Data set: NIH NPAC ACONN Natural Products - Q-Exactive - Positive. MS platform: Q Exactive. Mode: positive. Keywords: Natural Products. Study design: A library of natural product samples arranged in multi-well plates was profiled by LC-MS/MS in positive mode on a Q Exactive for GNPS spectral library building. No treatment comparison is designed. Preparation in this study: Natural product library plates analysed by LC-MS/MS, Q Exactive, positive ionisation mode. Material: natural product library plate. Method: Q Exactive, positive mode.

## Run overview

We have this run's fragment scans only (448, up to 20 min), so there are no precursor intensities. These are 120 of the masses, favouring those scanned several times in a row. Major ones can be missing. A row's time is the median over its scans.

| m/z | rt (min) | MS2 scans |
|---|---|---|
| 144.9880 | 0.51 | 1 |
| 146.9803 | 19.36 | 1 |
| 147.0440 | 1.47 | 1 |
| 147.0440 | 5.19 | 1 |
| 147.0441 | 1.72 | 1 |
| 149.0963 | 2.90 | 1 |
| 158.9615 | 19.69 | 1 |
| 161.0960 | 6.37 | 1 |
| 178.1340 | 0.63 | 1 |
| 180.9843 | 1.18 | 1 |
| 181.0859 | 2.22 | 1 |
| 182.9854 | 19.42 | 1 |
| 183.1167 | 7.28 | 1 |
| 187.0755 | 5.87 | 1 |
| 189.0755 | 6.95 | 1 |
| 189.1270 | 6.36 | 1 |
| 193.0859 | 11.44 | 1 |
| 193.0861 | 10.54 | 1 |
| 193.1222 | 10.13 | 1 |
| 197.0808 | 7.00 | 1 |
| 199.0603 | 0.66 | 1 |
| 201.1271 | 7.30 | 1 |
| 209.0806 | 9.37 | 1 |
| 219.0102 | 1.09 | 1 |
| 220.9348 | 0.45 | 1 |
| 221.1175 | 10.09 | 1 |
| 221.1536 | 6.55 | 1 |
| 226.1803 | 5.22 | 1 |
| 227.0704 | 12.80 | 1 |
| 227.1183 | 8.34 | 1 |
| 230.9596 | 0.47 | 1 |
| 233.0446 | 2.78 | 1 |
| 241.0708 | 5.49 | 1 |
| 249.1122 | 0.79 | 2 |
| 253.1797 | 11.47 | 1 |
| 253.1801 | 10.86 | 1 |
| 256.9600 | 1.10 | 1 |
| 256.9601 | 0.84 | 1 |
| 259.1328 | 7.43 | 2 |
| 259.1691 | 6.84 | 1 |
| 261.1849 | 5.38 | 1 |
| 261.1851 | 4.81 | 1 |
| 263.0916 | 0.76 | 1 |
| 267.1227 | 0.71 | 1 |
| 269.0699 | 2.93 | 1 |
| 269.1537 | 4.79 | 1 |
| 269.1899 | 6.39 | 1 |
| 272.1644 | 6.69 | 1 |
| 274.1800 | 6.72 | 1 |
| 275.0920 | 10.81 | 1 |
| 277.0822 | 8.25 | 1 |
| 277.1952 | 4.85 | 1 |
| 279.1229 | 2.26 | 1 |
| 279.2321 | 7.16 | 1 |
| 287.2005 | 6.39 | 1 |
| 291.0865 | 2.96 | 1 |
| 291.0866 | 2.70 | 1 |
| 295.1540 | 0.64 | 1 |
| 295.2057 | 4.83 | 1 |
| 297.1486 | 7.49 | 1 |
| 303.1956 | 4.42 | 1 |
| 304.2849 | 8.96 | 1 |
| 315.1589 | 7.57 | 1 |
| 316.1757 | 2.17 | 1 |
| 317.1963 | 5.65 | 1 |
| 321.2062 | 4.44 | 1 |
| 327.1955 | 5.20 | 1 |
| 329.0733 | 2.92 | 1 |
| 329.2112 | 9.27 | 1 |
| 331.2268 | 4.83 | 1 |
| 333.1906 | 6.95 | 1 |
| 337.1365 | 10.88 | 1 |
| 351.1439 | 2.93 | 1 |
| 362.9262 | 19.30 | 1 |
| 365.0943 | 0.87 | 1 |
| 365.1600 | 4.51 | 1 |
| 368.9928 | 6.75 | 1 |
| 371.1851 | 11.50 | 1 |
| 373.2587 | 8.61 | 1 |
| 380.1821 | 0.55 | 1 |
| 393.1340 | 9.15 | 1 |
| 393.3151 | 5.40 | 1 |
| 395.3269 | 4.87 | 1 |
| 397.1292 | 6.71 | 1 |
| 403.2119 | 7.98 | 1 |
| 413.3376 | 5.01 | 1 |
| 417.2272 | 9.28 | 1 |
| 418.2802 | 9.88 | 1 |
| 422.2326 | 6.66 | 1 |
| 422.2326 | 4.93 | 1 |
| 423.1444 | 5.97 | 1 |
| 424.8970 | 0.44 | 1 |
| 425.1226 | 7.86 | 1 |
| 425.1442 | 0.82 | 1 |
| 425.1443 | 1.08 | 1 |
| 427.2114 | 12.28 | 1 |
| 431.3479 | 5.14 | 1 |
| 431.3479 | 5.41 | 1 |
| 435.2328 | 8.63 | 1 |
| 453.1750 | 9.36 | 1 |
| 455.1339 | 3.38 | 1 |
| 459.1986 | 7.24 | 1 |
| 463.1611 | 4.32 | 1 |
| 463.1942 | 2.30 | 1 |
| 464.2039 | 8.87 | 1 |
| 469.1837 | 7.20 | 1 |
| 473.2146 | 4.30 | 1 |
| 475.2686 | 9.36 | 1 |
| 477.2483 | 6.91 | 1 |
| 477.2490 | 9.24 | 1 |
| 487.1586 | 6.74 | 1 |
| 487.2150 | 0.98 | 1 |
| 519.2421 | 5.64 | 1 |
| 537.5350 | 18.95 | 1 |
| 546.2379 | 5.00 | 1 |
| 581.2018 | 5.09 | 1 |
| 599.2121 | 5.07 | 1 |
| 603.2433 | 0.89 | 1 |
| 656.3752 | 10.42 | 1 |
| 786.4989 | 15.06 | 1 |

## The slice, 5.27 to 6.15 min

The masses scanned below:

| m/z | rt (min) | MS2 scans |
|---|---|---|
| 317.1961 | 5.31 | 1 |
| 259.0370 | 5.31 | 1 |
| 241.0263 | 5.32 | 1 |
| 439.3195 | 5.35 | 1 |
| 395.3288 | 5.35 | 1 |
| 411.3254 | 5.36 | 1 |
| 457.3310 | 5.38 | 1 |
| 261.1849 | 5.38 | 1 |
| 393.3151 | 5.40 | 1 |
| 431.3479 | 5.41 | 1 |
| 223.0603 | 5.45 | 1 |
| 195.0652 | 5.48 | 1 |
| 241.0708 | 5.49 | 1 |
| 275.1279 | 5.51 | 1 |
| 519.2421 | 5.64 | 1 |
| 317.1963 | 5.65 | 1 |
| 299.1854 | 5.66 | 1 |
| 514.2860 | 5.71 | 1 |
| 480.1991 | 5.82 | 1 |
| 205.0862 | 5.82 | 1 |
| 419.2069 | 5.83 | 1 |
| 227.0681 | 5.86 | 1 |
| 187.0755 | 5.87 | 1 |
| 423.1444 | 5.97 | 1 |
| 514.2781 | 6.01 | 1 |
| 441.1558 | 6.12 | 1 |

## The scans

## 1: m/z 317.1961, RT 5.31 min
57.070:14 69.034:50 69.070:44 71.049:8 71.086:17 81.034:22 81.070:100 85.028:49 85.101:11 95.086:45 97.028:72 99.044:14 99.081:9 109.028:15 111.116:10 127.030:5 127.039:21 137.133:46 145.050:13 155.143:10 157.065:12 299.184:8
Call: Likely formula C16H28O6 ([M+H]+, ion C16H29O6+).
Peak assignments:
  57.070 C4H9+
  69.034 C4H5O+
  69.070 C5H9+
  71.049 C4H7O+
  71.086 C5H11+
  81.034 C5H5O+
  81.070 C6H9+
  85.028 C4H5O2+
  85.101 C6H13+
  95.086 C7H11+
  97.028 C5H5O2+
  99.044 C5H7O2+
  99.081 C6H11O+
  109.028 C6H5O2+
  111.116 C8H15+
  127.039 C6H7O3+
  137.133 C10H17+
  145.050 C6H9O4+
  155.143 C10H19O+
  157.065 C11H9O+
  299.184 C16H27O5+

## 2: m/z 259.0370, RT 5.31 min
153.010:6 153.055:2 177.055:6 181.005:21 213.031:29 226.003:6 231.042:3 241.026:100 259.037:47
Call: Likely formula C11H11ClO5 ([M+H]+, ion C11H12ClO5+). Likely class: Benzopyrans.
Peak assignments:
  153.010 C8H6ClO+
  177.055 C10H9O3+
  181.005 C9H6ClO2+
  213.031 C10H10ClO3+
  241.026 C11H10ClO4+
  259.037 C11H12ClO5+ precursor
Ranked candidates for C11H11ClO5 [M+H]+:
  COc1cc2c(c(O)c1Cl)C(=O)OC(C)C2O 6%
  5-chloro-4-hydroxy-6-methoxymellein, COc1cc(O)c2c(c1Cl)C(O)C(C)OC2=O 5%
  not listed 89%

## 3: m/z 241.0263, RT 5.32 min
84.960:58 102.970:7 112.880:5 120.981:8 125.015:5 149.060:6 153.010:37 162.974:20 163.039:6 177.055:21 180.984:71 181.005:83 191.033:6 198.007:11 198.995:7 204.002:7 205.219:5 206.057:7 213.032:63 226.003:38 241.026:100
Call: Comes out with scan 2, and the two masses fit one molecule, C11H11ClO5, as [M+H]+ there and [M+H-H2O]+ here. That would make the ion C11H10ClO4+.
Peak assignments:
  125.015 C7H6Cl+
  149.060 C9H9O2+
  153.010 C8H6ClO+
  163.039 C9H7O3+
  177.055 C10H9O3+
  181.005 C9H6ClO2+
  198.007 C9H7ClO3+•
  213.032 C10H10ClO3+
  226.003 C10H7ClO4+•
  241.026 C11H10ClO4+ precursor

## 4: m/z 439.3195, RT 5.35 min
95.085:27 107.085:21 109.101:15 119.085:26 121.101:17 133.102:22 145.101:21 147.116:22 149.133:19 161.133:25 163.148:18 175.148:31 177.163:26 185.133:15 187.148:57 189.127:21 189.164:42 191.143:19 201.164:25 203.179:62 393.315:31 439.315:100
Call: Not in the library, but it fragments like 3-Hydroxy-11-ursen-28,13-olide (CC1CCC23CCC4(C)C5(C)CCC6C(C)(C)C(O)CCC6(C)C5C=CC4(OC2=O)C3C1C) offset by -16.0313 = -CH4. 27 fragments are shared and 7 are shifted. That gives C29H42O3 ([M+H]+). The formula is firmer than the structure.
Peak assignments:
  95.085 C7H11+
  107.085 C8H11+
  109.101 C8H13+
  119.085 C9H11+
  121.101 C9H13+
  133.102 C10H13+
  145.101 C11H13+
  147.116 C11H15+
  149.133 C11H17+
  161.133 C12H17+
  163.148 C12H19+
  175.148 C13H19+
  177.163 C13H21+
  185.133 C14H17+
  187.148 C14H19+
  189.164 C14H21+
  191.143 C13H19O+
  201.164 C15H21+
  203.179 C15H23+
  393.315 C28H41O+

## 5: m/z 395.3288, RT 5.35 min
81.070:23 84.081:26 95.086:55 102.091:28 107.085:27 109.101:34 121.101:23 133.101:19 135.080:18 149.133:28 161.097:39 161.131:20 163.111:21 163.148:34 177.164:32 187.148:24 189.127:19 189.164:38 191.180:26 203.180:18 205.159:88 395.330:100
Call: Fragments with one fitting formula: 163.148 C12H19+, 163.111 C11H15O+, 149.133 C11H17+, 135.080 C9H11O+, 133.101 C10H13+, 121.101 C9H13+, 109.101 C8H13+, 107.085 C8H11+, 102.091 C5H12NO+, 95.086 C7H11+, 84.081 C5H10N+, 81.070 C6H9+. Formula: undetermined. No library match.

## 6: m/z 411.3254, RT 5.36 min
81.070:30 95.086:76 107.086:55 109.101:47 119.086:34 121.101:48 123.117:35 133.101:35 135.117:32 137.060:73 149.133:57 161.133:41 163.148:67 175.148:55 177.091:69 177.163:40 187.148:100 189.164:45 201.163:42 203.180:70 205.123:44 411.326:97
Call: Ion formula C28H43O2+; adduct and structure open.
Peak assignments:
  81.070 C6H9+
  95.086 C7H11+
  107.086 C8H11+
  109.101 C8H13+
  119.086 C9H11+
  121.101 C9H13+
  123.117 C9H15+
  133.101 C10H13+
  135.117 C10H15+
  137.060 C8H9O2+
  149.133 C11H17+
  161.133 C12H17+
  163.148 C12H19+
  175.148 C13H19+
  177.091 C11H13O2+
  177.163 C13H21+
  187.148 C14H19+
  189.164 C14H21+
  201.163 C15H21+
  203.180 C15H23+
  205.123 C13H17O2+
  411.326 C28H43O2+ precursor

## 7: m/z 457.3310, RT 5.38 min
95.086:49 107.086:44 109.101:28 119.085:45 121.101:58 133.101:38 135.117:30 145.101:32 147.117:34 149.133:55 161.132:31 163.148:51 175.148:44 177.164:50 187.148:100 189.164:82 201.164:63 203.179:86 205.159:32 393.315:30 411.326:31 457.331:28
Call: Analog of 3-Hydroxy-11-ursen-28,13-olide (CC1CCC23CCC4(C)C5(C)CCC6C(C)(C)C(O)CCC6(C)C5C=CC4(OC2=O)C3C1C); mass difference +1.9793, +O -CH2. 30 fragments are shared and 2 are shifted. That gives C29H44O4 ([M+H]+). The formula is firmer than the structure.
Peak assignments:
  95.086 C7H11+
  107.086 C8H11+
  109.101 C8H13+
  119.085 C9H11+
  121.101 C9H13+
  133.101 C10H13+
  135.117 C10H15+
  145.101 C11H13+
  147.117 C11H15+
  149.133 C11H17+
  161.132 C12H17+
  163.148 C12H19+
  175.148 C13H19+
  177.164 C13H21+
  187.148 C14H19+
  189.164 C14H21+
  201.164 C15H21+
  203.179 C15H23+
  205.159 C14H21O+
  411.326 C28H43O2+
  457.331 C29H45O4+ precursor

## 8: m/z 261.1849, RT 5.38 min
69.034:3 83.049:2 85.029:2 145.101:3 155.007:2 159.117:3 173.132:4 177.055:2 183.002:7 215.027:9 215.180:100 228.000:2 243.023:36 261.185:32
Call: Ion formula C17H25O2+; adduct and structure open.
Peak assignments:
  215.180 C16H23+
  261.185 C17H25O2+ precursor

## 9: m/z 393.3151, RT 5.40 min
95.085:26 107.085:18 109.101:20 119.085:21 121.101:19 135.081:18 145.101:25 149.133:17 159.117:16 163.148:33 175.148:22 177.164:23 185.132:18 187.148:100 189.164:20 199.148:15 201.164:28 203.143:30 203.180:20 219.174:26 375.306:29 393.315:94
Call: Ion formula C28H41O+; adduct and structure open.
Peak assignments:
  95.085 C7H11+
  107.085 C8H11+
  109.101 C8H13+
  119.085 C9H11+
  121.101 C9H13+
  135.081 C9H11O+
  145.101 C11H13+
  149.133 C11H17+
  159.117 C12H15+
  163.148 C12H19+
  175.148 C13H19+
  177.164 C13H21+
  185.132 C14H17+
  187.148 C14H19+
  189.164 C14H21+
  199.148 C15H19+
  201.164 C15H21+
  203.143 C14H19O+
  203.180 C15H23+
  219.174 C15H23O+
  375.306 C28H39+
  393.315 C28H41O+ precursor

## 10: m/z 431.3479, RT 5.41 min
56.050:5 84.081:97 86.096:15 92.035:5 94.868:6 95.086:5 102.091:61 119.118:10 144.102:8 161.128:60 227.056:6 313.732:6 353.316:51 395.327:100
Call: Best ion formula, uncertain: C23H47N2O5+. Likely class: Fatty Acyls.
Peak assignments:
  56.050 C3H6N+
  84.081 C5H10N+
  86.096 C5H12N+
  92.035 C2H6NO3+
  95.086 C7H11+
  102.091 C5H12NO+
  119.118 C5H15N2O+
  144.102 C7H14NO2+
  161.128 C7H17N2O2+
  353.316 C21H41N2O2+
  395.327 C23H43N2O3+

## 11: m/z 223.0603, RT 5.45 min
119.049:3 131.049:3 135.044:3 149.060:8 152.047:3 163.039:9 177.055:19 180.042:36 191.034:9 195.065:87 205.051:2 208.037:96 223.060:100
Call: Ion formula C11H11O5+; adduct and structure open.
Peak assignments:
  149.060 C9H9O2+
  163.039 C9H7O3+
  177.055 C10H9O3+
  180.042 C9H8O4+•
  191.034 C10H7O4+
  195.065 C10H11O4+
  208.037 C10H8O5+•
  223.060 C11H11O5+ precursor

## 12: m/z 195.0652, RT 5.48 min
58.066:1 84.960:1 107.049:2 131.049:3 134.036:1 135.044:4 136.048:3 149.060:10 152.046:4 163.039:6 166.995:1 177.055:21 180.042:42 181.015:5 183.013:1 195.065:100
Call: Ion formula C10H11O4+; adduct and structure open.
Peak assignments:
  107.049 C7H7O+
  131.049 C9H7O+
  135.044 C8H7O2+
  149.060 C9H9O2+
  163.039 C9H7O3+
  177.055 C10H9O3+
  180.042 C9H8O4+•
  195.065 C10H11O4+ precursor

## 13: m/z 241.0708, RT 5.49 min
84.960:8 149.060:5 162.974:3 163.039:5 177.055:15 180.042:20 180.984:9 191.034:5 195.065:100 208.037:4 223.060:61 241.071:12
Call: Likely formula C11H12O6 ([M+H]+, ion C11H13O6+).
Peak assignments:
  149.060 C9H9O2+
  163.039 C9H7O3+
  177.055 C10H9O3+
  180.042 C9H8O4+•
  191.034 C10H7O4+
  195.065 C10H11O4+
  223.060 C11H11O5+
  241.071 C11H13O6+ precursor

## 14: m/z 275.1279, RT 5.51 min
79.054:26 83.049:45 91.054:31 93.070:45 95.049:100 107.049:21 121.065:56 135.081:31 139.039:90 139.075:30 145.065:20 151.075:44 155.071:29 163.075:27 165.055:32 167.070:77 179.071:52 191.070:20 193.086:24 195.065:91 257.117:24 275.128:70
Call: Ion formula C16H19O4+; adduct and structure open.
Peak assignments:
  79.054 C6H7+
  83.049 C5H7O+
  91.054 C7H7+
  93.070 C7H9+
  95.049 C6H7O+
  107.049 C7H7O+
  121.065 C8H9O+
  135.081 C9H11O+
  139.039 C7H7O3+
  139.075 C8H11O2+
  145.065 C10H9O+
  151.075 C9H11O2+
  155.071 C8H11O3+
  163.075 C10H11O2+
  165.055 C9H9O3+
  167.070 C9H11O3+
  179.071 C10H11O3+
  191.070 C11H11O3+
  193.086 C11H13O3+
  195.065 C10H11O4+
  257.117 C16H17O3+
  275.128 C16H19O4+ precursor

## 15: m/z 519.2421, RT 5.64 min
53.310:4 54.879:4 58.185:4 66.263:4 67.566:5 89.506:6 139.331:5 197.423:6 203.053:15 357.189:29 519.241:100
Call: [M+Na]+ of C22H40O12; a weak lead is CCCCCCCCCC(=O)OCC1OC(OC2OC(CO)C(O)C(O)C2O)C(O)C(O)C1O or something close to it. Likely class: Saccharolipids. Another ion of the same compound would help confirm this.
Peak assignments:
  203.053 C6H12NaO6+
  357.189 C16H30NaO7+
  519.241 C22H40NaO12+ precursor

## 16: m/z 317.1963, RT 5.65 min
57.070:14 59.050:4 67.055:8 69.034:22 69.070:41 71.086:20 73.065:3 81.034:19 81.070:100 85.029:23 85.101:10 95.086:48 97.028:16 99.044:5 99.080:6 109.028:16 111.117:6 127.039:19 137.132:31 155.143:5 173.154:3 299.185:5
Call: Ion formula C16H29O6+; adduct and structure open.
Peak assignments:
  57.070 C4H9+
  59.050 C3H7O+
  67.055 C5H7+
  69.034 C4H5O+
  69.070 C5H9+
  71.086 C5H11+
  81.034 C5H5O+
  81.070 C6H9+
  85.029 C4H5O2+
  85.101 C6H13+
  95.086 C7H11+
  97.028 C5H5O2+
  99.044 C5H7O2+
  99.080 C6H11O+
  109.028 C6H5O2+
  111.117 C8H15+
  127.039 C6H7O3+
  137.132 C10H17+
  155.143 C10H19O+
  299.185 C16H27O5+

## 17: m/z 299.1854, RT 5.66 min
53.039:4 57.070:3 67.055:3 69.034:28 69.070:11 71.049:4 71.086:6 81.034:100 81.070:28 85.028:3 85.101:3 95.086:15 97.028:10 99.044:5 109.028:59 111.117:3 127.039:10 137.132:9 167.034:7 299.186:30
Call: Best ion formula, uncertain: C16H27O5+.
Peak assignments:
  53.039 C4H5+
  69.034 C4H5O+
  69.070 C5H9+
  71.049 C4H7O+
  71.086 C5H11+
  81.034 C5H5O+
  81.070 C6H9+
  95.086 C7H11+
  97.028 C5H5O2+
  99.044 C5H7O2+
  109.028 C6H5O2+
  127.039 C6H7O3+
  137.132 C10H17+
  299.186 C16H27O5+ precursor

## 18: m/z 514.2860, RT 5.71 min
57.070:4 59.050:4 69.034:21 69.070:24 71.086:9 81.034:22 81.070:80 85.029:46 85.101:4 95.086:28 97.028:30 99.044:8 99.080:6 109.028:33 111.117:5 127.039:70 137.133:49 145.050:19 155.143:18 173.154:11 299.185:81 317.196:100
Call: Comes out with scan 15, and together they fit one molecule, C22H40O12, as [M+Na]+ there and [M+NH4]+ here. [M+NH4]+ of C22H40O12; a weak lead is CCCCCCCCCC(=O)OCC1OC(OC2OC(CO)C(O)C(O)C2O)C(O)C(O)C1O or something close to it. Likely class: Saccharolipids.
Peak assignments:
  57.070 C4H9+
  59.050 C3H7O+
  69.034 C4H5O+
  69.070 C5H9+
  71.086 C5H11+
  81.034 C5H5O+
  81.070 C6H9+
  85.029 C4H5O2+
  95.086 C7H11+
  97.028 C5H5O2+
  99.044 C5H7O2+
  99.080 C6H11O+
  109.028 C6H5O2+
  111.117 C8H15+
  127.039 C6H7O3+
  137.133 C10H17+
  145.050 C6H9O4+
  155.143 C10H19O+
  173.154 C10H21O2+
  317.196 C16H29O6+
Ranked candidates for C22H40O12 [M+NH4]+:
  CCCCCCCCCC(=O)OCC1OC(OC2OC(CO)C(O)C(O)C2O)C(O)C(O)C1O 9%
  CCCCCCCCCC(=O)OCC1OC(OC2(CO)OC(CO)C(O)C2O)C(O)C(O)C1O 7%
  CC(C)CCCCCCC(=O)OCC1OC(OC2OC(CO)C(O)C(O)C2O)C(O)C(O)C1O 6%
  CCCCCCCCC(=O)COCC1OC(OC2C(CO)OC(O)C(O)C2O)C(O)C(O)C1O 5%
  not listed 73%

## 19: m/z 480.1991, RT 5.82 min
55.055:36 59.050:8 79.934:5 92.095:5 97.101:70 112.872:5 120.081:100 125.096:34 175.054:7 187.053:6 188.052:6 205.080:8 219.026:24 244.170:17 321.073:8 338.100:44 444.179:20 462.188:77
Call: Losses from the precursor: H2O to 462.188, 2 H2O to 444.179. Fragments with one fitting formula: 125.096 C8H13O+, 120.081 C8H10N+, 97.101 C7H13+, 59.050 C3H7O+. Formula: undetermined. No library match.

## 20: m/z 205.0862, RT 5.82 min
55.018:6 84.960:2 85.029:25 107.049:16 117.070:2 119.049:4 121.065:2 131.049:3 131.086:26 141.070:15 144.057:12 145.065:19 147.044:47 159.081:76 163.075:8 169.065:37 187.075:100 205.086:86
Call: Likely formula C12H12O3 ([M+H]+, ion C12H13O3+).
Peak assignments:
  55.018 C3H3O+
  85.029 C4H5O2+
  107.049 C7H7O+
  119.049 C8H7O+
  131.086 C10H11+
  141.070 C11H9+
  144.057 C10H8O+•
  145.065 C10H9O+
  147.044 C9H7O2+
  159.081 C11H11O+
  163.075 C10H11O2+
  169.065 C12H9O+
  187.075 C12H11O2+
  205.086 C12H13O3+ precursor

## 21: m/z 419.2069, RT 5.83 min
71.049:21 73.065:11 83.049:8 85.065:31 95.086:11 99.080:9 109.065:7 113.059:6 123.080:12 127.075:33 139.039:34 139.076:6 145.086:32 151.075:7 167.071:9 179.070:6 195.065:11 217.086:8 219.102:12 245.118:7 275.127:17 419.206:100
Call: [M+H]+ of C23H30O7; a weak lead is 10Z-isocitreoviridinol, COc1cc(=O)oc(C=CC=CC=CC2(C)OC3(C)C(C)OC(C)(C2O)C3O)c1C or something close to it.
Peak assignments:
  71.049 C4H7O+
  73.065 C4H9O+
  83.049 C5H7O+
  85.065 C5H9O+
  95.086 C7H11+
  99.080 C6H11O+
  109.065 C7H9O+
  113.059 C6H9O2+
  123.080 C8H11O+
  127.075 C7H11O2+
  139.039 C7H7O3+
  139.076 C8H11O2+
  145.086 C7H13O3+
  151.075 C9H11O2+
  167.071 C9H11O3+
  179.070 C10H11O3+
  195.065 C10H11O4+
  217.086 C13H13O3+
  219.102 C13H15O3+
  245.118 C15H17O3+
  275.127 C16H19O4+
  419.206 C23H31O7+ precursor
Ranked candidates for C23H30O7 [M+H]+:
  10Z-isocitreoviridinol, COc1cc(=O)oc(C=CC=CC=CC2(C)OC3(C)C(C)OC(C)(C2O)C3O)c1C 12%
  COc1cc(=O)oc(C=CC=CC=CC(C)(O)C2OC3(C)C(C)OC2(C)C3O)c1C 4%
  not listed 84%

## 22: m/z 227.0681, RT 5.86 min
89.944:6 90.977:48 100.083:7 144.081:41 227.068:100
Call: Comes out with scan 20, and together they fit one molecule, C12H12O3, as [M+H]+ there and [M+Na]+ here. So this ion is probably C12H12NaO3+.

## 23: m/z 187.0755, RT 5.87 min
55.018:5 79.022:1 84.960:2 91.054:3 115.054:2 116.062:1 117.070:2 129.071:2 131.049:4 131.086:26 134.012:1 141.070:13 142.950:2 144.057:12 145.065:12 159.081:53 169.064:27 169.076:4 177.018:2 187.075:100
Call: Elutes with scan 20, and the two masses fit one molecule, C12H12O3, as [M+H]+ there and [M+H-H2O]+ here. So this ion is probably C12H11O2+.
Peak assignments:
  55.018 C3H3O+
  91.054 C7H7+
  131.049 C9H7O+
  131.086 C10H11+
  141.070 C11H9+
  144.057 C10H8O+•
  145.065 C10H9O+
  159.081 C11H11O+
  169.064 C12H9O+
  187.075 C12H11O2+ precursor

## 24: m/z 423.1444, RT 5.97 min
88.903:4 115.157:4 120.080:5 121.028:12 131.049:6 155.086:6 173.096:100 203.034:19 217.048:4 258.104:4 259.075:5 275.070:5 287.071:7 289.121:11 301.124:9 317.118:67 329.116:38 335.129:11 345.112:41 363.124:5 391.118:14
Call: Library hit: Butyrolactone III; C24H24O8; [M+H-H2O]+; COC(=O)C1(Cc2ccc(O)c(CC3OC3(C)C)c2)OC(=O)C(O)=C1c1ccc(O)cc1. Belongs to Lipids and lipid-like molecules > Fatty Acyls.
Peak assignments:
  121.028 C7H5O2+
  131.049 C9H7O+
  173.096 C12H13O+
  203.034 C11H7O4+
  259.075 C18H11O2+
  275.070 C18H11O3+
  287.071 C19H11O3+
  289.121 C20H17O2+
  317.118 C21H17O3+
  329.116 C22H17O3+
  335.129 C21H19O4+
  345.112 C22H17O4+
  363.124 C22H19O5+

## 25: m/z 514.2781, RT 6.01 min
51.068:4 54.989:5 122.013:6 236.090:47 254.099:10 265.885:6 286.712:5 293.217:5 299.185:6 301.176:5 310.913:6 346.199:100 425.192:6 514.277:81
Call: Likely formula C27H41NO7 ([M+Na]+, ion C27H41NNaO7+).
Peak assignments:
  236.090 C10H15NNaO4+
  254.099 C10H17NNaO5+
  299.185 C16H27O5+
  301.176 C17H26NaO3+
  346.199 C18H29NNaO4+
  425.192 C23H30NaO6+
  514.277 C27H41NNaO7+ precursor

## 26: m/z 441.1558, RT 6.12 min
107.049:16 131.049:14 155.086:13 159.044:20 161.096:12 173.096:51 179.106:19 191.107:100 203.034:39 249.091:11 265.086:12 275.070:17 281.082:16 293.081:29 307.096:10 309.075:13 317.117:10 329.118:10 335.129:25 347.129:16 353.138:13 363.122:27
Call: Reads as calcium adduct ion (CaC16H30N2O8Na+).

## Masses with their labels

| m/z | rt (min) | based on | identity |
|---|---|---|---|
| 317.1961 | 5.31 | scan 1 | probably C16H28O6 [M+H]+ |
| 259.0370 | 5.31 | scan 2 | probably C11H11ClO5 [M+H]+ |
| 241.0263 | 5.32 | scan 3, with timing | probably [M+H-H2O]+ of the molecule that gives 259.0370 (C11H11ClO5) |
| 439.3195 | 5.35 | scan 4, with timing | probably [M+H-H2O]+ of the molecule that gives 457.3310 (C29H44O4) |
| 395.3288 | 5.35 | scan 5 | unlabelled |
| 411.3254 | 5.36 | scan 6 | C28H43O2+ |
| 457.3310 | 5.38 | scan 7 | probably C29H44O4 [M+H]+ |
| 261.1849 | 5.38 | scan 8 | C17H25O2+ |
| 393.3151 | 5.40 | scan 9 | C28H41O+ |
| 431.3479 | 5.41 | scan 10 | tentatively C23H47N2O5+ |
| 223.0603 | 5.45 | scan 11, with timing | probably [M+H-H2O]+ of the molecule that gives 241.0708 (C11H12O6) |
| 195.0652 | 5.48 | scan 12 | C10H11O4+ |
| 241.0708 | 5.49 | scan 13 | probably C11H12O6 [M+H]+ |
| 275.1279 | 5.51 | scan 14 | C16H19O4+ |
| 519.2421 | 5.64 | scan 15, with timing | probably [M+Na]+ of the molecule that gives 514.2860 (C22H40O12) |
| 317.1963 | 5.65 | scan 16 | C16H29O6+ |
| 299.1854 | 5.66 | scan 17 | tentatively C16H27O5+ |
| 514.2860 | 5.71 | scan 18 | tentatively CCCCCCCCCC(=O)OCC1OC(OC2OC(CO)C(O)C(O)C2O)C(O)C(O)C1O or an isomer, C22H40O12 [M+NH4]+ |
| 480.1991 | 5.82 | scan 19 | unlabelled |
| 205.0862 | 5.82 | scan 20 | probably C12H12O3 [M+H]+ |
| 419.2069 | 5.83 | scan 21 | tentatively 10Z-isocitreoviridinol or an isomer, C23H30O7 [M+H]+ |
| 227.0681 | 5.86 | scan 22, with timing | probably [M+Na]+ of the molecule that gives 205.0862 (C12H12O3) |
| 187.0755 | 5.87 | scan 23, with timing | probably [M+H-H2O]+ of the molecule that gives 205.0862 (C12H12O3) |
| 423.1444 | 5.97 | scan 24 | putatively Butyrolactone III, C24H24O8 [M+H-H2O]+ |
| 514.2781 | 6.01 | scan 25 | probably C27H41NO7 [M+Na]+ |
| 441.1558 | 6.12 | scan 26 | probably a calcium adduct ion |

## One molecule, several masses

- At 5.31 min, 2 masses probably come from one molecule, C11H11ClO5: 259.0370 [M+H]+ and 241.0263 [M+H-H2O]+.
- At 5.38 min, 2 masses probably come from one molecule, C29H44O4: 457.3310 [M+H]+ and 439.3195 [M+H-H2O]+.
- At 5.49 min, 2 masses probably come from one molecule, C11H12O6: 241.0708 [M+H]+ and 223.0603 [M+H-H2O]+.
- At 5.71 min, 2 masses probably come from one molecule, tentatively CCCCCCCCCC(=O)OCC1OC(OC2OC(CO)C(O)C(O)C2O)C(O)C(O)C1O or an isomer (C22H40O12): 514.2860 [M+NH4]+ and 519.2421 [M+Na]+.
- At 5.82 min, 3 masses probably come from one molecule, C12H12O3: 205.0862 [M+H]+, 227.0681 [M+Na]+ and 187.0755 [M+H-H2O]+.